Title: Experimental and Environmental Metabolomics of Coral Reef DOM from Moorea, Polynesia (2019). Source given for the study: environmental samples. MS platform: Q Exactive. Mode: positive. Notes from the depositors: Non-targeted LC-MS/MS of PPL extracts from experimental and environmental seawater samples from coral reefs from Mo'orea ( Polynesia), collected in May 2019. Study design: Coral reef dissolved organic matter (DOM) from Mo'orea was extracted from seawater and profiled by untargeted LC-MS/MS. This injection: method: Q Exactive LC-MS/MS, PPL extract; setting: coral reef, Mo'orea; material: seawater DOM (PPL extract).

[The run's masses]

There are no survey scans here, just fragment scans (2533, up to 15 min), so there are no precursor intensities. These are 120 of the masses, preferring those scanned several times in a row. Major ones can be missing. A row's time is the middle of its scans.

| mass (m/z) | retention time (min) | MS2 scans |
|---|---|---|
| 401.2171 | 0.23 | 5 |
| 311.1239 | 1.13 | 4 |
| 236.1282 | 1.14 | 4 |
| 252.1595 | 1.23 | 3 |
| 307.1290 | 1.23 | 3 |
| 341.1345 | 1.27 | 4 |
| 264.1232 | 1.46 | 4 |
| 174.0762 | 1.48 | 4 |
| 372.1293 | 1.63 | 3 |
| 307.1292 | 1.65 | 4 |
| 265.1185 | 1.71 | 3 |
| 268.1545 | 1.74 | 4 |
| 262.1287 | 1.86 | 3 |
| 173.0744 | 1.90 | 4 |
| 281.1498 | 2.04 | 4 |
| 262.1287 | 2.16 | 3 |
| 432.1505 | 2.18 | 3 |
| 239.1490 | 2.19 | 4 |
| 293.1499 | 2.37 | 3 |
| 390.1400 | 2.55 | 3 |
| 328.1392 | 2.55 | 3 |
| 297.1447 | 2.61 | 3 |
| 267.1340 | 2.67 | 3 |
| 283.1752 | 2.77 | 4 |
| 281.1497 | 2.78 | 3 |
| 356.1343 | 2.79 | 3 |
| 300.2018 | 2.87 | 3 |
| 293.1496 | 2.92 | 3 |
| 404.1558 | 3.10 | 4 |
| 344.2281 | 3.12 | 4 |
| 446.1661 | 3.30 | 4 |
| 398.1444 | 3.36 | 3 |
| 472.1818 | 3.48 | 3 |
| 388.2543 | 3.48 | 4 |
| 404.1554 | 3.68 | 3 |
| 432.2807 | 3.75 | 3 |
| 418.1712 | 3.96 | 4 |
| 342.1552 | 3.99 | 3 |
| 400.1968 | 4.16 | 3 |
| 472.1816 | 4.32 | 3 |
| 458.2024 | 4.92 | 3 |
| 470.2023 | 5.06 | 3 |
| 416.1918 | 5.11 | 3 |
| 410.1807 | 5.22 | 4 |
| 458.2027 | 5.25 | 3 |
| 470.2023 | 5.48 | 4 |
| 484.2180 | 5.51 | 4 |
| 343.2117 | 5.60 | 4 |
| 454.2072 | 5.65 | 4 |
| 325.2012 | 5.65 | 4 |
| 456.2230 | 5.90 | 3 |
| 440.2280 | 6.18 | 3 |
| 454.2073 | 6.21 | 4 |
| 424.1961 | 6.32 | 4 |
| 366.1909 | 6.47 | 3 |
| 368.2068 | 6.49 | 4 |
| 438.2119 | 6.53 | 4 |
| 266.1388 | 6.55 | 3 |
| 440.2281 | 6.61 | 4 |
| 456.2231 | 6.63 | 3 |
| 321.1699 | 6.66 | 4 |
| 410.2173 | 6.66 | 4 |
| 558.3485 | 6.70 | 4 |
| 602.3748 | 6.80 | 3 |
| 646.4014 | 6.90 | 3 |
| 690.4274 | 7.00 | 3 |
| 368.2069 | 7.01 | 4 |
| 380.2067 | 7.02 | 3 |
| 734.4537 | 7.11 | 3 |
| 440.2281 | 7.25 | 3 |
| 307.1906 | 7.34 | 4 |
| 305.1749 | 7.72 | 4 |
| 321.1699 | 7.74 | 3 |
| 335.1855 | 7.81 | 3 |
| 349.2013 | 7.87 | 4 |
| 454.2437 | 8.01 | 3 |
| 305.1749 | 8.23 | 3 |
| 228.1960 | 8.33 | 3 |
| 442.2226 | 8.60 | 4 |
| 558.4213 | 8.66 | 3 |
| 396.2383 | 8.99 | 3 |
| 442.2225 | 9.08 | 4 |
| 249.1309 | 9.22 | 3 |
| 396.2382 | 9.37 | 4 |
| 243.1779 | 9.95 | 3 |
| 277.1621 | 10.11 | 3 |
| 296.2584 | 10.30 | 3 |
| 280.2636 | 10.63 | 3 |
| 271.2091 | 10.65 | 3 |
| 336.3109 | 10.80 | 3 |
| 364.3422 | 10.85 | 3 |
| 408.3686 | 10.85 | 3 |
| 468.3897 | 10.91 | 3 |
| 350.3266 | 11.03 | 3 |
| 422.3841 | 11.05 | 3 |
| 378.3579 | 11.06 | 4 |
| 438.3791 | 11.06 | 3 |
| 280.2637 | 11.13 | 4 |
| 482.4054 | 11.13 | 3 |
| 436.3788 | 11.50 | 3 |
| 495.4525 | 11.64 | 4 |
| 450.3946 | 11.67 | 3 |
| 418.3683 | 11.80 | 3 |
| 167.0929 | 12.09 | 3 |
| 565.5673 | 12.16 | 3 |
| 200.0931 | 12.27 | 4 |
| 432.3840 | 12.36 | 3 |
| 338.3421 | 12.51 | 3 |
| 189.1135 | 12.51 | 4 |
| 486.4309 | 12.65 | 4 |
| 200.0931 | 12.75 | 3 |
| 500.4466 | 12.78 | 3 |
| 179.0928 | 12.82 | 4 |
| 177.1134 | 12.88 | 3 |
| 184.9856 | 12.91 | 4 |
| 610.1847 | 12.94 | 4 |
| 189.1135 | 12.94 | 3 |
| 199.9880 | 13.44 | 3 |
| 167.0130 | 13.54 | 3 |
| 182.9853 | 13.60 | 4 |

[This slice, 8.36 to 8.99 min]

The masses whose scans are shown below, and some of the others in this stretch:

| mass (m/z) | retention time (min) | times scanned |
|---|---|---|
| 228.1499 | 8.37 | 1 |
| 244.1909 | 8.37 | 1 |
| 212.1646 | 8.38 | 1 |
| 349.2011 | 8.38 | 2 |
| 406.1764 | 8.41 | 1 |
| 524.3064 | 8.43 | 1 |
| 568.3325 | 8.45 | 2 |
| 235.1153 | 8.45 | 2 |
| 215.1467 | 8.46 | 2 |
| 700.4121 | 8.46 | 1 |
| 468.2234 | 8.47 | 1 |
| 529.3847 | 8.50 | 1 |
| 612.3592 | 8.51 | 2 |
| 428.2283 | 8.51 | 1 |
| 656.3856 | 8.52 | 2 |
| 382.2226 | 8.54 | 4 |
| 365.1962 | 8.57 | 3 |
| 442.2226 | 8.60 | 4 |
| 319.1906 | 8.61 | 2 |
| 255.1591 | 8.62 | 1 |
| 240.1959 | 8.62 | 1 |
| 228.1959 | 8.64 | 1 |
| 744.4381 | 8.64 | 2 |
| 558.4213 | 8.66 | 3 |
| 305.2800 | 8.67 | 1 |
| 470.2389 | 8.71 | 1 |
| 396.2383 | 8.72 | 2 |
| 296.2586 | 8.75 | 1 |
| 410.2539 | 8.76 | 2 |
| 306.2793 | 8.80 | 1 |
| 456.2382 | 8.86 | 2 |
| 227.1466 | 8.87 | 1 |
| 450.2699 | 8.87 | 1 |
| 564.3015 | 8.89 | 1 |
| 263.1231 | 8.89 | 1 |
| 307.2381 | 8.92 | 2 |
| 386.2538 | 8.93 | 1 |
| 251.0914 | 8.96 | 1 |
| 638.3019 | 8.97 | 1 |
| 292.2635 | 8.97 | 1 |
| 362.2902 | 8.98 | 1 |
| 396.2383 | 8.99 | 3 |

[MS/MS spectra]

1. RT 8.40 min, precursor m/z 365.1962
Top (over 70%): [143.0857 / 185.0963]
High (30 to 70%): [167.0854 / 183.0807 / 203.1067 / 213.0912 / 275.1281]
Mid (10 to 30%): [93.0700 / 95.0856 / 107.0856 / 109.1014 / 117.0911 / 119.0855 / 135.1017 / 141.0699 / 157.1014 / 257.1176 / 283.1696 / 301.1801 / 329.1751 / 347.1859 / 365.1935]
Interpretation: Likely formula C20H28O6 ([M+H]+, ion C20H29O6+).
Assigned peaks:
  93.0700 C7H9+
  95.0856 C7H11+
  107.0856 C8H11+
  109.1014 C8H13+
  117.0911 C6H13O2+
  119.0855 C9H11+
  135.1017 C6H15O3+
  141.0699 C11H9+
  143.0857 C11H11+
  157.1014 C12H13+
  167.0854 C13H11+
  183.0807 C13H11O+
  185.0963 C13H13O+ (C7H16O5 lost)
  203.1067 C13H15O2+ (C7H14O4 lost)
  275.1281 C16H19O4+ (C4H10O2 lost)
  283.1696 C19H23O2+
  301.1801 C19H25O3+ (CH2O2 + H2O lost)
  329.1751 C20H25O4+ (2 H2O lost)
  347.1859 C20H27O5+ (H2O lost)
  365.1935 C20H29O6+ (precursor)

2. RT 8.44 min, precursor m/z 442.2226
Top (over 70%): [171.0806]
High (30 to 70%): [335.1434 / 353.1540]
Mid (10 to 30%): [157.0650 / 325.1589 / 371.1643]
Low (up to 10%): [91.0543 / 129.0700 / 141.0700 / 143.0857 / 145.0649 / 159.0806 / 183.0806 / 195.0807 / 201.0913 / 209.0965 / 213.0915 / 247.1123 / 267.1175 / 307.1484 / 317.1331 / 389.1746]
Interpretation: Likely formula C25H28O6 ([M+NH4]+, ion C25H32NO6+).
Assigned peaks:
  129.0700 C10H9+
  143.0857 C11H11+
  157.0650 C11H9O+
  171.0806 C12H11O+
  209.0965 C15H13O+
  307.1484 C24H19+
  325.1589 C24H21O+
  353.1540 C25H21O2+
  371.1643 C25H23O3+
  389.1746 C25H25O4+ (2 H2O + NH3 lost)

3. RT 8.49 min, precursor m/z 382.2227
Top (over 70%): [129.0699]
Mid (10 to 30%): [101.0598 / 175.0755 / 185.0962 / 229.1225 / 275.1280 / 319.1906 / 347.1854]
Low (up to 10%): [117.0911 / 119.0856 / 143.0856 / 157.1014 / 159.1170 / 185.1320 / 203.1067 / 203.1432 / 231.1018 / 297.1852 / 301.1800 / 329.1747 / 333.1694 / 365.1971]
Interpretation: Likely formula C20H28O6 ([M+NH4]+, ion C20H32NO6+).
Assigned peaks:
  101.0598 C5H9O2+
  117.0911 C6H13O2+
  129.0699 C10H9+
  157.1014 C12H13+
  175.0755 C11H11O2+
  185.0962 C13H13O+
  185.1320 C14H17+ (C6H15NO6 lost)
  203.1067 C13H15O2+ (C7H17NO4 lost)
  301.1800 C19H25O3+
  319.1906 C19H27O4+ (CH5NO2 lost)
  329.1747 C20H25O4+ (2 H2O + NH3 lost)
  347.1854 C20H27O5+ (H2O + NH3 lost)
  365.1971 C20H29O6+ (NH3 lost)

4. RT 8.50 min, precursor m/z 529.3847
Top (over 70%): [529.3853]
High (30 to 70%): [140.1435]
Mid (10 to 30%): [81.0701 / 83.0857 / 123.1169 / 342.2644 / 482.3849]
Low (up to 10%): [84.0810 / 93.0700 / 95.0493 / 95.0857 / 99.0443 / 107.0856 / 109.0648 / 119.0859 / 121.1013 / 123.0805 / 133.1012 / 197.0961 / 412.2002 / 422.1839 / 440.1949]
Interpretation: Likely formula C28H52N2O7 ([M+H]+, ion C28H53N2O7+).
Assigned peaks:
  81.0701 C6H9+
  83.0857 C6H11+
  84.0810 C5H10N+
  93.0700 C7H9+
  95.0493 C6H7O+
  95.0857 C7H11+
  99.0443 C5H7O2+
  107.0856 C8H11+
  109.0648 C7H9O+
  119.0859 C9H11+
  121.1013 C9H13+
  123.0805 C8H11O+
  123.1169 C9H15+
  133.1012 C10H13+
  140.1435 C9H18N+
  197.0961 C14H13O+
  342.2644 C19H36NO4+ (C9H17NO3 lost)
  529.3853 C28H53N2O7+ (precursor)

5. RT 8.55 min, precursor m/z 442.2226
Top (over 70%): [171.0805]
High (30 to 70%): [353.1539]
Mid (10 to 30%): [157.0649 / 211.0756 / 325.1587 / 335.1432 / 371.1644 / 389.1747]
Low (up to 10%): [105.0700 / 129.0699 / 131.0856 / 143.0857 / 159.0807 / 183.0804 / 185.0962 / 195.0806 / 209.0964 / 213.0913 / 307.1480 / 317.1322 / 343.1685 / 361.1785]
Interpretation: Likely formula C25H28O6 ([M+NH4]+, ion C25H32NO6+).
Assigned peaks:
  131.0856 C10H11+
  143.0857 C11H11+
  157.0649 C11H9O+
  171.0805 C12H11O+
  183.0804 C13H11O+
  195.0806 C14H11O+
  209.0964 C15H13O+
  211.0756 C14H11O2+
  307.1480 C24H19+
  325.1587 C24H21O+
  353.1539 C25H21O2+
  371.1644 C25H23O3+
  389.1747 C25H25O4+ (2 H2O + NH3 lost)

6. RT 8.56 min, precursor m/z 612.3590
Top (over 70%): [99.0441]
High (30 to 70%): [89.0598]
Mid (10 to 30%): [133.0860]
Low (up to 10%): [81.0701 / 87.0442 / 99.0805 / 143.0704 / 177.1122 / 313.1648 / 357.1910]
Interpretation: Likely formula C28H50O13 ([M+NH4]+, ion C28H54NO13+). Class: Carboxylic acids and derivatives.
Assigned peaks:
  81.0701 C6H9+
  87.0442 C4H7O2+
  89.0598 C4H9O2+
  99.0441 C5H7O2+
  99.0805 C6H11O+
  133.0860 C6H13O3+
  313.1648 C16H25O6+

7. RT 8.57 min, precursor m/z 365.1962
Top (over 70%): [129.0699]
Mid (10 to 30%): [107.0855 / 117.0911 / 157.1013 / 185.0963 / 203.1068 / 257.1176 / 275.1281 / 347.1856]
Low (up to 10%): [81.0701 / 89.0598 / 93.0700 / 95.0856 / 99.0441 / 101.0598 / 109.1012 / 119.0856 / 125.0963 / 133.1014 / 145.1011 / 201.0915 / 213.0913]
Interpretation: Likely formula C20H28O6 ([M+H]+, ion C20H29O6+).
Assigned peaks:
  81.0701 C6H9+
  89.0598 C4H9O2+
  93.0700 C7H9+
  95.0856 C7H11+
  99.0441 C5H7O2+
  101.0598 C5H9O2+
  107.0855 C8H11+
  109.1012 C8H13+
  117.0911 C6H13O2+
  119.0856 C9H11+
  125.0963 C8H13O+
  129.0699 C10H9+
  133.1014 C10H13+
  145.1011 C11H13+
  157.1013 C12H13+
  185.0963 C13H13O+ (C7H16O5 lost)
  201.0915 C13H13O2+ (C7H16O4 lost)
  203.1068 C13H15O2+ (C7H14O4 lost)
  275.1281 C16H19O4+ (C4H10O2 lost)
  347.1856 C20H27O5+ (H2O lost)

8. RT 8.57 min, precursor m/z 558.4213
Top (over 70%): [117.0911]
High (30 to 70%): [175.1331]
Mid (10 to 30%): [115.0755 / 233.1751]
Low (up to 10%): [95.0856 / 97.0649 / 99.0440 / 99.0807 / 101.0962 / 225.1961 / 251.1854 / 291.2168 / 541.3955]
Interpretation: [M+NH4]+ of C27H56O10; best candidate, uncertain: PPG (9), CC(O)COC(C)COC(C)COC(C)COC(C)COC(C)COC(C)COC(C)COC(C)CO. Class: Organooxygen compounds.
Chance of each structure for C27H56O10 [M+NH4]+:
  PPG (9), CC(O)COC(C)COC(C)COC(C)COC(C)COC(C)COC(C)COC(C)COC(C)CO: 0.66
  not listed: 0.34
Assigned peaks:
  99.0807 C6H11O+
  115.0755 C6H11O2+
  117.0911 C6H13O2+
  175.1331 C9H19O3+
  233.1751 C12H25O4+
  291.2168 C15H31O5+

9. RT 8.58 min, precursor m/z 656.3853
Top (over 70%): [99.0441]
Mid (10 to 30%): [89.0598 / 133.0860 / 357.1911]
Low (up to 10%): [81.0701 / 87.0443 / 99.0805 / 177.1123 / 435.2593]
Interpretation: Likely formula C30H54O14 ([M+NH4]+, ion C30H58NO14+). Class: Carboxylic acids and derivatives.
Assigned peaks:
  81.0701 C6H9+
  87.0443 C4H7O2+
  89.0598 C4H9O2+
  99.0441 C5H7O2+
  99.0805 C6H11O+
  133.0860 C6H13O3+
  177.1123 C8H17O4+
  357.1911 C18H29O7+

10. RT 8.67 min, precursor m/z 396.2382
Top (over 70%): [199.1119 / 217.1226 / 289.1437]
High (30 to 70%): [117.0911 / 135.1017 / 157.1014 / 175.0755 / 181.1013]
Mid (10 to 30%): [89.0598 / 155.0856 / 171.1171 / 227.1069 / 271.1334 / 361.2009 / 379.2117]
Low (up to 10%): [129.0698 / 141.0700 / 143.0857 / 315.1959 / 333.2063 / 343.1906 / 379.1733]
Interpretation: Likely formula C21H30O6 ([M+NH4]+, ion C21H34NO6+).
Assigned peaks:
  117.0911 C6H13O2+
  129.0698 C10H9+
  135.1017 C6H15O3+
  141.0700 C11H9+
  155.0856 C12H11+
  157.1014 C12H13+
  171.1171 C13H15+
  175.0755 C11H11O2+
  181.1013 C14H13+
  199.1119 C14H15O+
  217.1226 C14H17O2+ (C7H17NO4 lost)
  315.1959 C20H27O3+
  333.2063 C20H29O4+ (CH5NO2 lost)
  361.2009 C21H29O5+ (H2O + NH3 lost)
  379.2117 C21H31O6+ (NH3 lost)

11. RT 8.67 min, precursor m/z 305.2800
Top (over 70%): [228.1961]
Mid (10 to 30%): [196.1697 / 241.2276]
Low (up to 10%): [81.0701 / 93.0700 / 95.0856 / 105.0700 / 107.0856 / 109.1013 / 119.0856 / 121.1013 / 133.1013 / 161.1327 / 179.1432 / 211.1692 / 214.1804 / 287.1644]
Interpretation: By mass alone: 95.0856 C7H11+. Candidate ion formulas, none certain: C16H37N2O3+ 0.28. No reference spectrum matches.

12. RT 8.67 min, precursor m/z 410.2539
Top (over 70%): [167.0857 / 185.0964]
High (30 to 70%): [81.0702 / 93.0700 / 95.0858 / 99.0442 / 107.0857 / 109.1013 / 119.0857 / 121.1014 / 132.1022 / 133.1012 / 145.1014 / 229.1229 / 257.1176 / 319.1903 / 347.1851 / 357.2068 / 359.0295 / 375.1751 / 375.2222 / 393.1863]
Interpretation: Composition C22H36NO6+; not identified further. This scan alone may not settle the call.
Assigned peaks:
  81.0702 C6H9+
  93.0700 C7H9+
  95.0858 C7H11+
  99.0442 C5H7O2+
  107.0857 C8H11+
  109.1013 C8H13+
  119.0857 C9H11+
  121.1014 C9H13+
  133.1012 C10H13+
  145.1014 C11H13+
  167.0857 C13H11+
  185.0964 C13H13O+
  319.1903 C19H27O4+ (C3H9NO2 lost)
  347.1851 C20H27O5+
  357.2068 C22H29O4+ (2 H2O + NH3 lost)

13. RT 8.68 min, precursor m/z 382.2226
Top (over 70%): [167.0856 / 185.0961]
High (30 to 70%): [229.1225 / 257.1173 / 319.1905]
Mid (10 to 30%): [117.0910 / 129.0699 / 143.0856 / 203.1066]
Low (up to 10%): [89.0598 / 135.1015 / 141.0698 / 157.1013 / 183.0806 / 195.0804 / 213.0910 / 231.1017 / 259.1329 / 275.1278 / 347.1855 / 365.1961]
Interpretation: Likely formula C20H28O6 ([M+NH4]+, ion C20H32NO6+).
Assigned peaks:
  117.0910 C6H13O2+
  129.0699 C10H9+
  135.1015 C6H15O3+
  141.0698 C11H9+
  143.0856 C11H11+
  157.1013 C12H13+
  167.0856 C13H11+
  183.0806 C13H11O+
  185.0961 C13H13O+
  195.0804 C14H11O+
  203.1066 C13H15O2+ (C7H17NO4 lost)
  319.1905 C19H27O4+ (CH5NO2 lost)
  347.1855 C20H27O5+ (H2O + NH3 lost)
  365.1961 C20H29O6+ (NH3 lost)

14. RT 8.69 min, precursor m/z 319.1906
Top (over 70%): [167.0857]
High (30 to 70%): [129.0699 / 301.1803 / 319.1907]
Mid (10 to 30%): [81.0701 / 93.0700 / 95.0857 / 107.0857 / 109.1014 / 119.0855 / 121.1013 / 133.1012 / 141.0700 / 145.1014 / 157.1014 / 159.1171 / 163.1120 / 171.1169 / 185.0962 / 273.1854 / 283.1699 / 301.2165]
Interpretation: Composition C19H27O4+; not identified further.
Assigned peaks:
  81.0701 C6H9+
  93.0700 C7H9+
  95.0857 C7H11+
  107.0857 C8H11+
  109.1014 C8H13+
  119.0855 C9H11+
  121.1013 C9H13+ (C10H14O4 lost)
  129.0699 C10H9+ (C9H18O4 lost)
  133.1012 C10H13+ (C9H14O4 lost)
  141.0700 C11H9+ (C8H18O4 lost)
  145.1014 C11H13+ (C8H14O4 lost)
  157.1014 C12H13+ (C7H14O4 lost)
  159.1171 C12H15+ (C7H12O4 lost)
  163.1120 C11H15O+ (C8H12O3 lost)
  167.0857 C13H11+
  171.1169 C13H15+ (C6H12O4 lost)
  185.0962 C13H13O+ (C6H14O3 lost)
  273.1854 C18H25O2+ (CH2O2 lost)
  283.1699 C19H23O2+ (2 H2O lost)
  301.1803 C19H25O3+ (H2O lost)
  319.1907 C19H27O4+ (precursor)

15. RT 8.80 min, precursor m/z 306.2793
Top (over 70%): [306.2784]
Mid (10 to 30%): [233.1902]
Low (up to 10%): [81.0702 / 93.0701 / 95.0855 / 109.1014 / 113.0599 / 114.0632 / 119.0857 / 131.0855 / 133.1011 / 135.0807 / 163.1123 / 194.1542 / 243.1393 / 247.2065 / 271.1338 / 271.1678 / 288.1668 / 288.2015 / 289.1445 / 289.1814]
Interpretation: Likely formula C20H35NO ([M+H]+, ion C20H36NO+).
Assigned peaks:
  81.0702 C6H9+
  93.0701 C7H9+
  95.0855 C7H11+
  109.1014 C8H13+ (C12H23NO lost)
  119.0857 C9H11+ (C11H25NO lost)
  131.0855 C10H11+
  133.1011 C10H13+ (C10H23NO lost)
  135.0807 C9H11O+ (C11H25N lost)
  163.1123 C11H15O+ (C9H21N lost)
  194.1542 C12H20NO+ (C8H16 lost)
  233.1902 C16H25O+ (C4H11N lost)
  247.2065 C17H27O+ (C3H9N lost)
  306.2784 C20H36NO+ (precursor)

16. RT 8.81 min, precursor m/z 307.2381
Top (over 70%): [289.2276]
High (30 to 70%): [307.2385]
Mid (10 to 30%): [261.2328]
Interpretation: Likely formula C18H30N2O2 ([M+H]+, ion C18H31N2O2+).
Assigned peaks:
  261.2328 C17H29N2+ (CH2O2 lost)
  289.2276 C18H29N2O+ (H2O lost)
  307.2385 C18H31N2O2+ (precursor)

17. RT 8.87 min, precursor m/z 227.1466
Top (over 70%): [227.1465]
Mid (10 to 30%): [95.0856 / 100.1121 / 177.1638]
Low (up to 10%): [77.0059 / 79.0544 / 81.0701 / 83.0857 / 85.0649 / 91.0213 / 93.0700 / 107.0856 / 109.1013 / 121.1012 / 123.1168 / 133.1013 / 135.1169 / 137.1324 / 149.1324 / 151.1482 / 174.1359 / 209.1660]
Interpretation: Likely formula C13H22OS ([M+H]+, ion C13H23OS+). This scan alone may not settle the call.
Assigned peaks:
  77.0059 C2H5OS+ (C11H18 lost)
  79.0544 C6H7+ (C7H16OS lost)
  81.0701 C6H9+ (C7H14OS lost)
  83.0857 C6H11+ (C7H12OS lost)
  85.0649 C5H9O+ (C8H14S lost)
  91.0213 C3H7OS+ (C10H16 lost)
  93.0700 C7H9+ (C6H14OS lost)
  95.0856 C7H11+ (C6H12OS lost)
  107.0856 C8H11+ (C5H12OS lost)
  109.1013 C8H13+ (C5H10OS lost)
  121.1012 C9H13+ (C4H10OS lost)
  123.1168 C9H15+ (C4H8OS lost)
  133.1013 C10H13+
  135.1169 C10H15+ (C3H8OS lost)
  137.1324 C10H17+ (C3H6OS lost)
  149.1324 C11H17+ (C2H6OS lost)
  151.1482 C11H19+ (C2H4OS lost)
  177.1638 C13H21+ (H2OS lost)
  227.1465 C13H23OS+ (precursor)

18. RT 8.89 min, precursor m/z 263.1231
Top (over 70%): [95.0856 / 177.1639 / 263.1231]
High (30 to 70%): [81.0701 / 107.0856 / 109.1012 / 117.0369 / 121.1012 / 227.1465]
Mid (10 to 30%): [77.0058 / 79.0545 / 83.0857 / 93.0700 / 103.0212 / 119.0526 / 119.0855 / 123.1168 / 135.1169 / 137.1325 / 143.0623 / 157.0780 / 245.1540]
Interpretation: Ion formula probably C13H24ClOS+.
Assigned peaks:
  77.0058 C2H5OS+ (C11H19Cl lost)
  79.0545 C6H7+
  81.0701 C6H9+ (C7H15ClOS lost)
  83.0857 C6H11+ (C7H13ClOS lost)
  93.0700 C7H9+
  95.0856 C7H11+ (C6H13ClOS lost)
  103.0212 C4H7OS+ (C9H17Cl lost)
  107.0856 C8H11+
  109.1012 C8H13+ (C5H11ClOS lost)
  117.0369 C5H9OS+ (C8H15Cl lost)
  119.0526 C5H11OS+ (C8H13Cl lost)
  119.0855 C9H11+
  121.1012 C9H13+
  123.1168 C9H15+ (C4H9ClOS lost)
  135.1169 C10H15+
  137.1325 C10H17+ (C3H7ClOS lost)
  143.0623 C8H12Cl+ (C5H12OS lost)
  157.0780 C9H14Cl+ (C4H10OS lost)
  177.1639 C13H21+
  227.1465 C13H23OS+ (HCl lost)
  263.1231 C13H24ClOS+ (precursor)

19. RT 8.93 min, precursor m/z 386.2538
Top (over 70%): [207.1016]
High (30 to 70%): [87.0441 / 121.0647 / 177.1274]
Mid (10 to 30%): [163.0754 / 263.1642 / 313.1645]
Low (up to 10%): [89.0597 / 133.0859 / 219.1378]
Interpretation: [M+NH4]+ of C20H32O6, probably Cc1cc(CCC(=O)OCCOCCOCCO)cc(C(C)(C)C)c1O. Class: Benzene and substituted derivatives.
Chance of each structure for C20H32O6 [M+NH4]+:
  Cc1cc(CCC(=O)OCCOCCOCCO)cc(C(C)(C)C)c1O: 0.80
  not listed: 0.20
Assigned peaks:
  87.0441 C4H7O2+
  121.0647 C8H9O+
  163.0754 C10H11O2+
  177.1274 C12H17O+ (piece *Cc1cc(C)c(O)c(C(C)(C)C)c1)
  207.1016 C12H15O3+
  313.1645 C16H25O6+ (piece *c1cc(CCC(=O)OCCOCCOCCO)cc(C)c1O)

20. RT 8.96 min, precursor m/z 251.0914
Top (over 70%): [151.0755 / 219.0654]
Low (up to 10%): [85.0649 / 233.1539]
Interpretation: Tentatively Dimethyl (p-methoxybenzylidene)malonate, COC(=O)C(=Cc1ccc(OC)cc1)C(=O)OC or a related isomer (C13H14O5, [M+H]+).
Chance of each structure for C13H14O5 [M+H]+:
  Dimethyl (p-methoxybenzylidene)malonate, COC(=O)C(=Cc1ccc(OC)cc1)C(=O)OC: 0.30
  not listed: 0.70
Assigned peaks:
  151.0755 C9H11O2+ (C4H4O3 lost)
  219.0654 C12H11O4+ (CH4O lost)

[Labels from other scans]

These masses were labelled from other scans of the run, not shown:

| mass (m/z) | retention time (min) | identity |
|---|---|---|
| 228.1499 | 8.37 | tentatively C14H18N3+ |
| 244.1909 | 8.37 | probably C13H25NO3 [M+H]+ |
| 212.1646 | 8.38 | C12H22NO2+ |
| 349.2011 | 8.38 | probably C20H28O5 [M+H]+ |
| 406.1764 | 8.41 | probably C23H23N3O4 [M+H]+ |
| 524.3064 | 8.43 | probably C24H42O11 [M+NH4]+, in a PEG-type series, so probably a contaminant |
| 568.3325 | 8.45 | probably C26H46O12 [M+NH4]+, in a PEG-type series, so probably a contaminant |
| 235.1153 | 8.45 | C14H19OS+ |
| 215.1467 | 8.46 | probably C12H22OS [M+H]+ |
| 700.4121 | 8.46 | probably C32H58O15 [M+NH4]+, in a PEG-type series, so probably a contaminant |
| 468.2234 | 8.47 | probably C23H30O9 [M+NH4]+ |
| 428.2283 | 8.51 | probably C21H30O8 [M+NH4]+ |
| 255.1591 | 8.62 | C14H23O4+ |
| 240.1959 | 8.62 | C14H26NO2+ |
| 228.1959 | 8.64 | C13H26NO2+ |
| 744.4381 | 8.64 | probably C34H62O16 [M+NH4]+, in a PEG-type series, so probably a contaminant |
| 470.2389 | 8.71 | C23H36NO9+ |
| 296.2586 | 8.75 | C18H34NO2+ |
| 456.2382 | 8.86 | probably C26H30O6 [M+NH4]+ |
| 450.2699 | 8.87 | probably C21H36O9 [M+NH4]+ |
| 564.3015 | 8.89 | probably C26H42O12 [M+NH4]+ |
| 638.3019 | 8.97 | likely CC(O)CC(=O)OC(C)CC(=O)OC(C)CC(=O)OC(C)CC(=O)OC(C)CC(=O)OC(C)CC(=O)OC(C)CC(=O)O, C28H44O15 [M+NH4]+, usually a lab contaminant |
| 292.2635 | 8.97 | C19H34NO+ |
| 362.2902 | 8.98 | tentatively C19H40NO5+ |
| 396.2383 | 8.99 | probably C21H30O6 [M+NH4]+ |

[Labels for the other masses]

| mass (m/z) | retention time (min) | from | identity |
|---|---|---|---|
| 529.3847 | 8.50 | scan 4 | probably C28H52N2O7 [M+H]+ |
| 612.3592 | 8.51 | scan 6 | probably C28H50O13 [M+NH4]+, in a PEG-type series, so probably a contaminant |
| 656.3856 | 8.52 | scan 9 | probably C30H54O14 [M+NH4]+, in a PEG-type series, so probably a contaminant |
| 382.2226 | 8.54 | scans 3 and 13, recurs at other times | probably C20H28O6 [M+NH4]+ (perhaps background, or a peak's tail) |
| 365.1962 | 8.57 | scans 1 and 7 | probably C20H28O6 [M+H]+ |
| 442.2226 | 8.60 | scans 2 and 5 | probably C25H28O6 [M+NH4]+ |
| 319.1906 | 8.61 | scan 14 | C19H27O4+ |
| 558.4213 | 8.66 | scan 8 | tentatively PPG (9), C27H56O10 [M+NH4]+, usually a lab contaminant |
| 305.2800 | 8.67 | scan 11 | no label |
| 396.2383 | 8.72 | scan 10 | probably C21H30O6 [M+NH4]+ |
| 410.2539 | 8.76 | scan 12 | probably C22H36NO6+ |
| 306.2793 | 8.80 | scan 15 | probably C20H35NO [M+H]+ |
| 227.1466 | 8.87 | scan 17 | probably C13H22OS [M+H]+ |
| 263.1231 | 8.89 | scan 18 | tentatively C13H24ClOS+ |
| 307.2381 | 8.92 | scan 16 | probably C18H30N2O2 [M+H]+ |
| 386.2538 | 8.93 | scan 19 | likely Cc1cc(CCC(=O)OCCOCCOCCO)cc(C(C)(C)C)c1O, C20H32O6 [M+NH4]+, usually a lab contaminant |
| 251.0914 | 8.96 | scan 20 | tentatively Dimethyl (p-methoxybenzylidene)malonate or an isomer, C13H14O5 [M+H]+ |